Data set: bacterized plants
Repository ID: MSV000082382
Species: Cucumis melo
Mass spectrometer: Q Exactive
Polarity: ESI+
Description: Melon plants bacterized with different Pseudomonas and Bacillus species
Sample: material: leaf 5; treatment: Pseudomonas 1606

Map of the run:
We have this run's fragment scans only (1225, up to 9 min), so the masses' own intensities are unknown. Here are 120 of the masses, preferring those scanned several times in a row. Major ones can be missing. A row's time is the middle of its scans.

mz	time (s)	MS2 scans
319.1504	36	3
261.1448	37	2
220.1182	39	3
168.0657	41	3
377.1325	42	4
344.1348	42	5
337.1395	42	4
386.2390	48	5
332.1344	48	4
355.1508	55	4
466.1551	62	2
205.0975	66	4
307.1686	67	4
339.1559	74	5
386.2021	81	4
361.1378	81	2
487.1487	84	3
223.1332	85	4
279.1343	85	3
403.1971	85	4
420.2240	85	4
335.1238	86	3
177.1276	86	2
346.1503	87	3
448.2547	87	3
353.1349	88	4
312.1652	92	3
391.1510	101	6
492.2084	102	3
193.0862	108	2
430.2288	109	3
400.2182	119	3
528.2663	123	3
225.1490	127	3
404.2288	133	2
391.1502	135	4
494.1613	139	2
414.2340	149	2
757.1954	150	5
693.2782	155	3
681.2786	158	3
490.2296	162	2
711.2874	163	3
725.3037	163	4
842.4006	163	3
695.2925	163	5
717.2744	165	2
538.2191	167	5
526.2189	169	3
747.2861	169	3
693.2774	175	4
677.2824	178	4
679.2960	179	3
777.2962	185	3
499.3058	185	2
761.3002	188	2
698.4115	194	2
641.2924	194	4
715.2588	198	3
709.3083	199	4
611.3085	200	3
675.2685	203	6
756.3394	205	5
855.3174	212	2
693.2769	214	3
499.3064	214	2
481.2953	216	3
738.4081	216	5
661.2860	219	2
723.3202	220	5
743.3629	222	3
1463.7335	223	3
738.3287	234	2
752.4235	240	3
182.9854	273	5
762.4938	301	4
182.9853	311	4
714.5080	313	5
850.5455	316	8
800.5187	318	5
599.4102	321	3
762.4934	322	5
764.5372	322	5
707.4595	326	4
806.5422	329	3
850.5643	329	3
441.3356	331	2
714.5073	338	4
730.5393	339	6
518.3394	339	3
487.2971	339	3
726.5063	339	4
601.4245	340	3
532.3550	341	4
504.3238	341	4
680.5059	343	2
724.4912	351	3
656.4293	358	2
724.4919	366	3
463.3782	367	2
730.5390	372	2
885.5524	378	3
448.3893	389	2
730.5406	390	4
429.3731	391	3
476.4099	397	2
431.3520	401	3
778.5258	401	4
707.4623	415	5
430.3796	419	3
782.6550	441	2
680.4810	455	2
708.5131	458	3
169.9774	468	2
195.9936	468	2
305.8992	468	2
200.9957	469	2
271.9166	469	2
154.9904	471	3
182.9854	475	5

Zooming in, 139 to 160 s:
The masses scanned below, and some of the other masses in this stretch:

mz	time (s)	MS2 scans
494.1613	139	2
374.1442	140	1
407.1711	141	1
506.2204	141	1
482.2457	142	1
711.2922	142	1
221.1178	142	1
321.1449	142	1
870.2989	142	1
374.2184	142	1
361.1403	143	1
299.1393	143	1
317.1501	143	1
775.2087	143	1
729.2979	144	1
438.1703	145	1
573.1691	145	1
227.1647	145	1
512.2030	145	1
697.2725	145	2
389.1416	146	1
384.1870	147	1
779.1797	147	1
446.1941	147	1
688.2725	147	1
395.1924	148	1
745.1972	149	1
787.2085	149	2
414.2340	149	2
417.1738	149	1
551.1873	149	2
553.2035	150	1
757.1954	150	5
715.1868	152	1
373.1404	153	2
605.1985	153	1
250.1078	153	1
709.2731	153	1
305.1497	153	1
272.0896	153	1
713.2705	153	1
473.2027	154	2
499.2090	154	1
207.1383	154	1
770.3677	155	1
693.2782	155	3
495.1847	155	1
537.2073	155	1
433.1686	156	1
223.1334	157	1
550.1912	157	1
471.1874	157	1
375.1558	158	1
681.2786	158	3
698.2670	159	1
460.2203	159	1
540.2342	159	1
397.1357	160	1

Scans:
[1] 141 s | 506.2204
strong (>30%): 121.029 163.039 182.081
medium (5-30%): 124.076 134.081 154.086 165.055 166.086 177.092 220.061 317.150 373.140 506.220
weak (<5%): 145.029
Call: By mass alone: 154.086 C8H12NO2+, 134.081 C5H12NO3+, 124.076 C7H10NO+. No confident formula. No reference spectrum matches.

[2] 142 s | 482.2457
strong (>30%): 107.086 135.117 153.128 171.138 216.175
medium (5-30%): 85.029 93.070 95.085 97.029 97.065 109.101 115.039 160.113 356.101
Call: By mass alone: 171.138 C10H19O2+, 160.113 C11H14N+, 153.128 C10H17O+, 135.117 C10H15+, 115.039 C5H7O3+, 109.101 C8H13+, 107.086 C8H11+, 97.065 C6H9O+, 97.029 C5H5O2+, 95.085 C7H11+, 93.070 C7H9+, 85.029 C4H5O2+. No confident formula. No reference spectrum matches.

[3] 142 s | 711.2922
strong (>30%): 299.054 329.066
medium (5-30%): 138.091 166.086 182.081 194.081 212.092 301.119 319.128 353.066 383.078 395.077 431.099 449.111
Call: By mass alone: 138.091 C8H12NO+. Candidate ion formulas, none certain: C40H43N2O10+, score 0.14. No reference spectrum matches.

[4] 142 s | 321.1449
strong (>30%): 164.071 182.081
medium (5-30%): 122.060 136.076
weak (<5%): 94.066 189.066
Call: Ion formula C16H21N2O5+; adduct and structure open. Confidence 0.98.
Peak formulas, by exact mass:
- 122.060 C7H8NO+ loss of C9H13NO4
- 136.076 C8H10NO+ loss of C8H11NO4
- 164.071 C9H10NO2+ loss of C7H11NO3
- 182.081 C9H12NO3+ loss of C7H9NO2
- 189.066 C10H9N2O2+ loss of C6H12O3

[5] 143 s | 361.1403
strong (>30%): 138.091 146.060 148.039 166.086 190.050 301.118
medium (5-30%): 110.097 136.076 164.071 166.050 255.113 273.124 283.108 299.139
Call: Likely formula C18H20N2O6 ([M+H]+, ion C18H21N2O6+). Confidence 0.96.
Peak formulas, by exact mass:
- 110.097 C7H12N+
- 136.076 C8H10NO+
- 138.091 C8H12NO+
- 146.060 C9H8NO+
- 148.039 C8H6NO2+
- 164.071 C9H10NO2+ loss of C9H11NO4
- 166.050 C8H8NO3+ loss of C10H13NO3
- 166.086 C9H12NO2+ loss of C9H9NO4
- 190.050 C10H8NO3+ loss of C8H13NO3
- 255.113 C15H15N2O2+ loss of C3H6O4
- 273.124 C15H17N2O3+ loss of C3H4O3
- 283.108 C16H15N2O3+ loss of C2H6O3
- 299.139 C17H19N2O3+ loss of CH2O3
- 301.118 C16H17N2O4+ loss of C2H4O2

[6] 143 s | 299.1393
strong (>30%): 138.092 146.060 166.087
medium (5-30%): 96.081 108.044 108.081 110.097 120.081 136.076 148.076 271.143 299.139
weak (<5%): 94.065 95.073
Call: Ion formula C17H19N2O3+; adduct and structure open. Confidence 0.99.
Peak formulas, by exact mass:
- 94.065 C6H8N+
- 96.081 C6H10N+
- 108.044 C6H6NO+ loss of C11H13NO2
- 108.081 C7H10N+ loss of C10H9NO3
- 110.097 C7H12N+ loss of C10H7NO3
- 120.081 C8H10N+ loss of C9H9NO3
- 136.076 C8H10NO+ loss of C9H9NO2
- 138.092 C8H12NO+ loss of C9H7NO2
- 146.060 C9H8NO+ loss of C8H11NO2
- 148.076 C9H10NO+ loss of C8H9NO2
- 166.087 C9H12NO2+ loss of C8H7NO
- 299.139 precursor

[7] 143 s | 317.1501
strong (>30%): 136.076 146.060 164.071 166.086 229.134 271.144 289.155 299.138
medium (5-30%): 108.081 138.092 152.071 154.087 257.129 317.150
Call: Ion formula C17H21N2O4+; adduct and structure open. Confidence 0.99.
Peak formulas, by exact mass:
- 108.081 C7H10N+
- 136.076 C8H10NO+ loss of C9H11NO3
- 138.092 C8H12NO+ loss of C9H9NO3
- 146.060 C9H8NO+ loss of C8H13NO3
- 152.071 C8H10NO2+ loss of C9H11NO2
- 154.087 C8H12NO2+ loss of C9H9NO2
- 164.071 C9H10NO2+ loss of C8H11NO2
- 166.086 C9H12NO2+ loss of C8H9NO2
- 229.134 C14H17N2O+ loss of C3H4O3
- 257.129 C15H17N2O2+ loss of C2H4O2
- 271.144 C16H19N2O2+ loss of CH2O2
- 289.155 C16H21N2O3+ loss of CO
- 299.138 C17H19N2O3+ loss of H2O
- 317.150 precursor

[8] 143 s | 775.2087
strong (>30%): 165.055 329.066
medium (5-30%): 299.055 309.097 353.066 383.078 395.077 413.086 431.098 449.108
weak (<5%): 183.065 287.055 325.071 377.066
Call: Likely formula C36H38O19 ([M+H]+, ion C36H39O19+). Confidence 1.00. Likely class: Flavonoids.
Peak formulas, by exact mass:
- 165.055 C9H9O3+
- 287.055 C15H11O6+
- 299.055 C16H11O6+
- 309.097 C15H17O7+
- 325.071 C18H13O6+
- 329.066 C17H13O7+
- 353.066 C19H13O7+
- 383.078 C20H15O8+
- 395.077 C21H15O8+
- 413.086 C21H17O9+
- 431.098 C21H19O10+
- 449.108 C21H21O11+

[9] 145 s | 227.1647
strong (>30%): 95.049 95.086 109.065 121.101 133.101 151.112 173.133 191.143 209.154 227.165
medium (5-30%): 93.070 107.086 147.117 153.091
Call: Ion formula C13H23O3+; adduct and structure open. Confidence 1.00.
Peak formulas, by exact mass:
- 93.070 C7H9+ loss of C6H14O3
- 95.049 C6H7O+ loss of C7H16O2
- 95.086 C7H11+ loss of C6H12O3
- 107.086 C8H11+ loss of C5H12O3
- 109.065 C7H9O+ loss of C6H14O2
- 121.101 C9H13+ loss of C4H10O3
- 133.101 C10H13+
- 147.117 C11H15+
- 151.112 C10H15O+ loss of C3H8O2
- 153.091 C9H13O2+ loss of C4H10O
- 173.133 C13H17+ loss of 3 H2O
- 191.143 C13H19O+ loss of 2 H2O
- 209.154 C13H21O2+ loss of H2O
- 227.165 precursor

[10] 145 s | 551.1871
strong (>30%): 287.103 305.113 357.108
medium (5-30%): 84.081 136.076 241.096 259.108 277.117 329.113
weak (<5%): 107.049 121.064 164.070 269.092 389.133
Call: Likely formula C25H30N2O12 ([M+H]+, ion C25H31N2O12+). Confidence 0.86.
Peak formulas, by exact mass:
- 84.081 C5H10N+
- 107.049 C7H7O+
- 121.064 C8H9O+
- 136.076 C8H10NO+
- 164.070 C9H10NO2+
- 241.096 C14H13N2O2+
- 259.108 C14H15N2O3+
- 287.103 C15H15N2O4+
- 305.113 C15H17N2O5+
- 329.113 C17H17N2O5+
- 357.108 C18H17N2O6+ loss of C7H14O6
- 389.133 C19H21N2O7+ loss of C6H10O5

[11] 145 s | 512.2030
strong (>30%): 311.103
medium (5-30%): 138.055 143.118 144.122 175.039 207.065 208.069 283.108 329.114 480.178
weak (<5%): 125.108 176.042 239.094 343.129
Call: Losses from the precursor: CH4O to 480.178. By mass alone: 143.118 C7H15N2O+, 138.055 C7H8NO2+. Candidate ion formulas, none certain: C26H30N3O8+, score 0.33. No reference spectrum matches.

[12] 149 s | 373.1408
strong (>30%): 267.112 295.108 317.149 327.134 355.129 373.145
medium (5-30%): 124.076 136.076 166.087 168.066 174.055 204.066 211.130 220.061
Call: Losses from the precursor: H2O to 355.129, CH2O2 to 327.134. Candidate ion formulas, none certain: C19H21N2O6+, score 0.77. The first would be C19H20N2O6 as [M+H]+. If C19H21N2O6+: fragment formulas: 355.129 C19H19N2O5+, 327.134 C18H19N2O4+, 317.149 C17H21N2O4+, 295.108 C17H15N2O3+, 267.112 C16H15N2O2+, 220.061 C11H10NO4+, 204.066 C11H10NO3+, 174.055 C10H8NO2+, 168.066 C8H10NO3+, 166.087 C9H12NO2+, 136.076 C8H10NO+, 124.076 C7H10NO+. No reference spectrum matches.

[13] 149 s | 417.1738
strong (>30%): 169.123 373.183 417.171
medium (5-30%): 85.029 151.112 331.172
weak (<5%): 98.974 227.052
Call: Losses from the precursor: CO2 to 373.183, C3H2O3 to 331.172. Candidate ion formulas, none certain: C17H30NaO10+, score 0.66; C23H29O5S+, score 0.25. The first would be C17H30O10 as [M+Na]+. If C17H30NaO10+: assigned ions: 373.183 C16H30NaO8+, 331.172 C14H28NaO7+, 227.052 C8H12NaO6+, 169.123 C10H17O2+, 151.112 C10H15O+, 85.029 C4H5O2+. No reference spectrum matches.

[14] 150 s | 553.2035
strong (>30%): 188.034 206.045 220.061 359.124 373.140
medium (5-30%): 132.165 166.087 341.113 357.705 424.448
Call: Losses from the precursor: C6H12O6 to 373.140. By mass alone: 166.087 C9H12NO2+. Candidate ion formulas, none certain: C25H33N2O12+, score 0.49. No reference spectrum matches.

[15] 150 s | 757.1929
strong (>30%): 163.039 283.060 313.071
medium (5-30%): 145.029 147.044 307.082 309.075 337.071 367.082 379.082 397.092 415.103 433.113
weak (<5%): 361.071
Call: Candidate ion formulas, none certain: C43H33O13+, score 0.60. The first would be C43H32O13 as [M+H]+. If C43H33O13+: assigned ions: 433.113 C21H21O10+, 415.103 C21H19O9+, 397.092 C21H17O8+, 379.082 C21H15O7+, 367.082 C20H15O7+, 361.071 C21H13O6+, 337.071 C19H13O6+, 313.071 C17H13O6+, 309.075 C18H13O5+, 307.082 C15H15O7+, 283.060 C16H11O5+, 163.039 C9H7O3+, 147.044 C9H7O2+, 145.029 C9H5O2+. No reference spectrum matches.

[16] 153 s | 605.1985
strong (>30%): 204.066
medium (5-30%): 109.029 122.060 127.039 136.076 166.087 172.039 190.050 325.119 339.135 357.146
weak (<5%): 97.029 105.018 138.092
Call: By mass alone: 166.087 C9H12NO2+, 136.076 C8H10NO+, 127.039 C6H7O3+, 122.060 C7H8NO+, 109.029 C6H5O2+. Candidate ion formulas, none certain: C28H33N2O13+, score 0.42. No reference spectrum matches.

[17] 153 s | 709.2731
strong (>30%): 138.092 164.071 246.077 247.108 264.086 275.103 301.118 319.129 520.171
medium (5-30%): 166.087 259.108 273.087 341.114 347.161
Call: By mass alone: 166.087 C9H12NO2+, 138.092 C8H12NO+. No confident formula. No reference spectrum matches.

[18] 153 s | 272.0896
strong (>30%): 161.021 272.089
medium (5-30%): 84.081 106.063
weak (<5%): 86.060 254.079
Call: Likely formula C13H15NO4 ([M+Na]+, ion C13H15NNaO4+). Confidence 0.78.
Chance of each structure for C13H15NO4 [M+Na]+:
- 1-(3-hydroxybenzoyl)piperidine-2-carboxylic acid, O=C(O)C1CCCCN1C(=O)c1cccc(O)c1 0.17
- none of these 0.83
Peak formulas, by exact mass:
- 84.081 C5H10N+ loss of C8H5NaO4
- 106.063 C5H9NNa+ loss of C8H6O4
- 161.021 C7H6NaO3+ loss of C6H9NO
- 254.079 C13H13NNaO3+ loss of H2O
- 272.089 precursor

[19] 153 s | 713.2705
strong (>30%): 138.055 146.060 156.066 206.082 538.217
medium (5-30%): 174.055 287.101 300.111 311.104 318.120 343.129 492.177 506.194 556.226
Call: By mass alone: 156.066 C7H10NO3+, 138.055 C7H8NO2+. Candidate ion formulas, none certain: C39H41N2O11+, score 0.15. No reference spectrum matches.

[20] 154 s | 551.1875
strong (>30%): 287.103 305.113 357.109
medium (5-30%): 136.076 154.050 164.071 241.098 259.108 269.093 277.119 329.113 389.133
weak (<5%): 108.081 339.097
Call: Likely formula C25H30N2O12 ([M+H]+, ion C25H31N2O12+). Confidence 0.86.
Peak formulas, by exact mass:
- 136.076 C8H10NO+
- 154.050 C7H8NO3+
- 164.071 C9H10NO2+
- 241.098 C14H13N2O2+
- 259.108 C14H15N2O3+
- 269.093 C15H13N2O3+
- 277.119 C14H17N2O4+
- 287.103 C15H15N2O4+
- 305.113 C15H17N2O5+
- 329.113 C17H17N2O5+
- 339.097 C18H15N2O5+
- 357.109 C18H17N2O6+ loss of C7H14O6
- 389.133 C19H21N2O7+ loss of C6H10O5

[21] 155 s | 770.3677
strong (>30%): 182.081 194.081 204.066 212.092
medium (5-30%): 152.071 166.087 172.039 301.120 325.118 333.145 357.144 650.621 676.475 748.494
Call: By mass alone: 166.087 C9H12NO2+, 152.071 C8H10NO2+. No confident formula. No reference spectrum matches.

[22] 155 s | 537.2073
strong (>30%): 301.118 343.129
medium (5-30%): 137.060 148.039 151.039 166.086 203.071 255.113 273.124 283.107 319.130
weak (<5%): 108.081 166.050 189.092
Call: By mass alone: 166.086 C9H12NO2+. Candidate ion formulas, none certain: C25H33N2O11+, score 0.12. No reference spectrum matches.

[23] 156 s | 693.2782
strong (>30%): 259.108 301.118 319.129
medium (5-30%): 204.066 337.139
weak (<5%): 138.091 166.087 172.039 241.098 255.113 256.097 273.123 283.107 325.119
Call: Ion formula probably C35H41N4O11+. Confidence 0.74.
Peak formulas, by exact mass:
- 204.066 C11H10NO3+
- 259.108 C14H15N2O3+
- 301.118 C16H17N2O4+
- 319.129 C16H19N2O5+
- 337.139 C16H21N2O6+

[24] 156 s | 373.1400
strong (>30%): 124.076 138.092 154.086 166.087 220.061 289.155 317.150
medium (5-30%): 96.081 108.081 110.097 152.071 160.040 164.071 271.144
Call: Reads as metal adduct ion. Confidence 0.62.

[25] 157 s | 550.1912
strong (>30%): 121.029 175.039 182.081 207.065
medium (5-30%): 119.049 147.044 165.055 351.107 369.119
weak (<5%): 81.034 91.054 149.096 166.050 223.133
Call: Likely formula C26H31NO12 ([M+H]+, ion C26H32NO12+). Confidence 0.81.
Peak formulas, by exact mass:
- 119.049 C8H7O+
- 121.029 C7H5O2+
- 147.044 C9H7O2+
- 165.055 C9H9O3+
- 175.039 C10H7O3+
- 182.081 C9H12NO3+
- 207.065 C11H11O4+
- 351.107 C17H19O8+ loss of C9H13NO4
- 369.119 C17H21O9+ loss of C9H11NO3

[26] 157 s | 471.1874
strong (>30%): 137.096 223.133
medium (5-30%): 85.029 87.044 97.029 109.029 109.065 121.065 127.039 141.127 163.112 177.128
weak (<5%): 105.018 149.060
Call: Ion formula probably C22H31O11+. Confidence 0.78.
Peak formulas, by exact mass:
- 85.029 C4H5O2+
- 87.044 C4H7O2+
- 97.029 C5H5O2+
- 105.018 C3H5O4+
- 109.029 C6H5O2+
- 109.065 C7H9O+
- 121.065 C8H9O+
- 127.039 C6H7O3+
- 137.096 C9H13O+
- 141.127 C9H17O+
- 149.060 C9H9O2+
- 163.112 C11H15O+
- 177.128 C12H17O+
- 223.133 C13H19O3+

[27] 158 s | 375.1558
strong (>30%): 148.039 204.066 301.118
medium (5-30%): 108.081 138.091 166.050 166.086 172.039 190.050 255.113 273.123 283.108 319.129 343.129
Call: Likely formula C19H22N2O6 ([M+H]+, ion C19H23N2O6+). Confidence 0.86.
Peak formulas, by exact mass:
- 108.081 C7H10N+
- 138.091 C8H12NO+
- 148.039 C8H6NO2+
- 166.050 C8H8NO3+
- 166.086 C9H12NO2+
- 172.039 C10H6NO2+
- 190.050 C10H8NO3+ loss of C9H15NO3
- 204.066 C11H10NO3+ loss of C8H13NO3
- 255.113 C15H15N2O2+ loss of C4H8O4
- 273.123 C15H17N2O3+ loss of C4H6O3
- 283.108 C16H15N2O3+ loss of C3H8O3
- 301.118 C16H17N2O4+ loss of C3H6O2
- 319.129 C16H19N2O5+ loss of C3H4O
- 343.129 C18H19N2O5+ loss of CH4O

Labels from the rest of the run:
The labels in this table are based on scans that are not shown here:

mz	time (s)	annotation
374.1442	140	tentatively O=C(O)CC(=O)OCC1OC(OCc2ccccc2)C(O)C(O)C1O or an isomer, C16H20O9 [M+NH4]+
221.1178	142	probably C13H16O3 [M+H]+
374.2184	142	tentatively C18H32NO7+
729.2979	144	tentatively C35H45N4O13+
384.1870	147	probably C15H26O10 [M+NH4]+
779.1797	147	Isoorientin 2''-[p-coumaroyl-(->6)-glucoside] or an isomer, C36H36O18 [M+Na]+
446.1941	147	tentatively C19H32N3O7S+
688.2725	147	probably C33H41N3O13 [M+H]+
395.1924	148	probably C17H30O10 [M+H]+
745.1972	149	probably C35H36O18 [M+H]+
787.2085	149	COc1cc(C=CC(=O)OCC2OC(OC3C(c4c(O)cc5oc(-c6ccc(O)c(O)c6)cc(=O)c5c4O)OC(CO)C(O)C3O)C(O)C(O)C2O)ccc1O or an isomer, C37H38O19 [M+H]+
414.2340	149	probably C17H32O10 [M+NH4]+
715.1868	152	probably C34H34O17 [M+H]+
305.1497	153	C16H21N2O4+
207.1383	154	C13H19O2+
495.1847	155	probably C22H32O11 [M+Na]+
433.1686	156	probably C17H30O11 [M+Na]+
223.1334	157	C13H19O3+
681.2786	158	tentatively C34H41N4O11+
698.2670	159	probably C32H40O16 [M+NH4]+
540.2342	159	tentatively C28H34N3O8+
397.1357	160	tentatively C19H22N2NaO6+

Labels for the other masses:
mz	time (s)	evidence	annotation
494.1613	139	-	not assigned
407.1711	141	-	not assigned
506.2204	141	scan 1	not assigned
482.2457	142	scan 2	not assigned
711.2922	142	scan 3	not assigned
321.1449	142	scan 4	C16H21N2O5+
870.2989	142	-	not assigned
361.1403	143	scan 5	probably C18H20N2O6 [M+H]+
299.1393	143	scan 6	C17H19N2O3+
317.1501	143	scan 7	C17H21N2O4+
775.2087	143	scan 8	probably C36H38O19 [M+H]+
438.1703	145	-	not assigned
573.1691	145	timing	probably [M+Na]+ of the molecule that gives 551.1873 (C25H30N2O12)
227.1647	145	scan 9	C13H23O3+
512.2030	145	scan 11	not assigned
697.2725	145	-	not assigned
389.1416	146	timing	probably [M+Na]+ of the molecule that gives 384.1870 (C15H26O10)
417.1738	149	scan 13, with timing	probably [M+Na]+ of the molecule that gives 395.1924 (C17H30O10)
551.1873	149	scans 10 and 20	probably C25H30N2O12 [M+H]+
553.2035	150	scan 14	not assigned
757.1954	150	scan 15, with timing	probably [M+H]+ of the molecule that gives 779.1797 (C36H36O18)
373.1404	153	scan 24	probably a metal adduct ion
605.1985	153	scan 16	not assigned
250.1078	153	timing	probably [M+H]+ of the molecule that gives 272.0896 (C13H15NO4)
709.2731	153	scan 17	not assigned
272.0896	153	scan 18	probably C13H15NO4 [M+Na]+
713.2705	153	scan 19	not assigned
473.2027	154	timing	probably [M+H]+ of the molecule that gives 495.1847 (C22H32O11)
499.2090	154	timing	probably [2M+H]+ of the molecule that gives 272.0896 (C13H15NO4)
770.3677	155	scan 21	not assigned
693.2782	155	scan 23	tentatively C35H41N4O11+
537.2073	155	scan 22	not assigned
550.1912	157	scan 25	probably C26H31NO12 [M+H]+
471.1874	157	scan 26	tentatively C22H31O11+
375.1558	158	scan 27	probably C19H22N2O6 [M+H]+
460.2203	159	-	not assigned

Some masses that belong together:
- At 147 s, 2 masses probably come from one molecule, C15H26O10: 384.1870 [M+NH4]+ and 389.1416 [M+Na]+.
- At 147 s, 2 masses probably come from one molecule, Isoorientin 2''-[p-coumaroyl-(->6)-glucoside] or an isomer (C36H36O18): 779.1797 [M+Na]+ and 757.1954 [M+H]+.
- At 148 s, 2 masses probably come from one molecule, C17H30O10: 395.1924 [M+H]+ and 417.1738 [M+Na]+.
- At 149 s, 2 masses probably come from one molecule, C25H30N2O12: 551.1873 [M+H]+ and 573.1691 [M+Na]+.
- At 153 s, 3 masses probably come from one molecule, C13H15NO4: 272.0896 [M+Na]+, 250.1078 [M+H]+ and 499.2090 [2M+H]+.
- At 155 s, 2 masses probably come from one molecule, C22H32O11: 495.1847 [M+Na]+ and 473.2027 [M+H]+.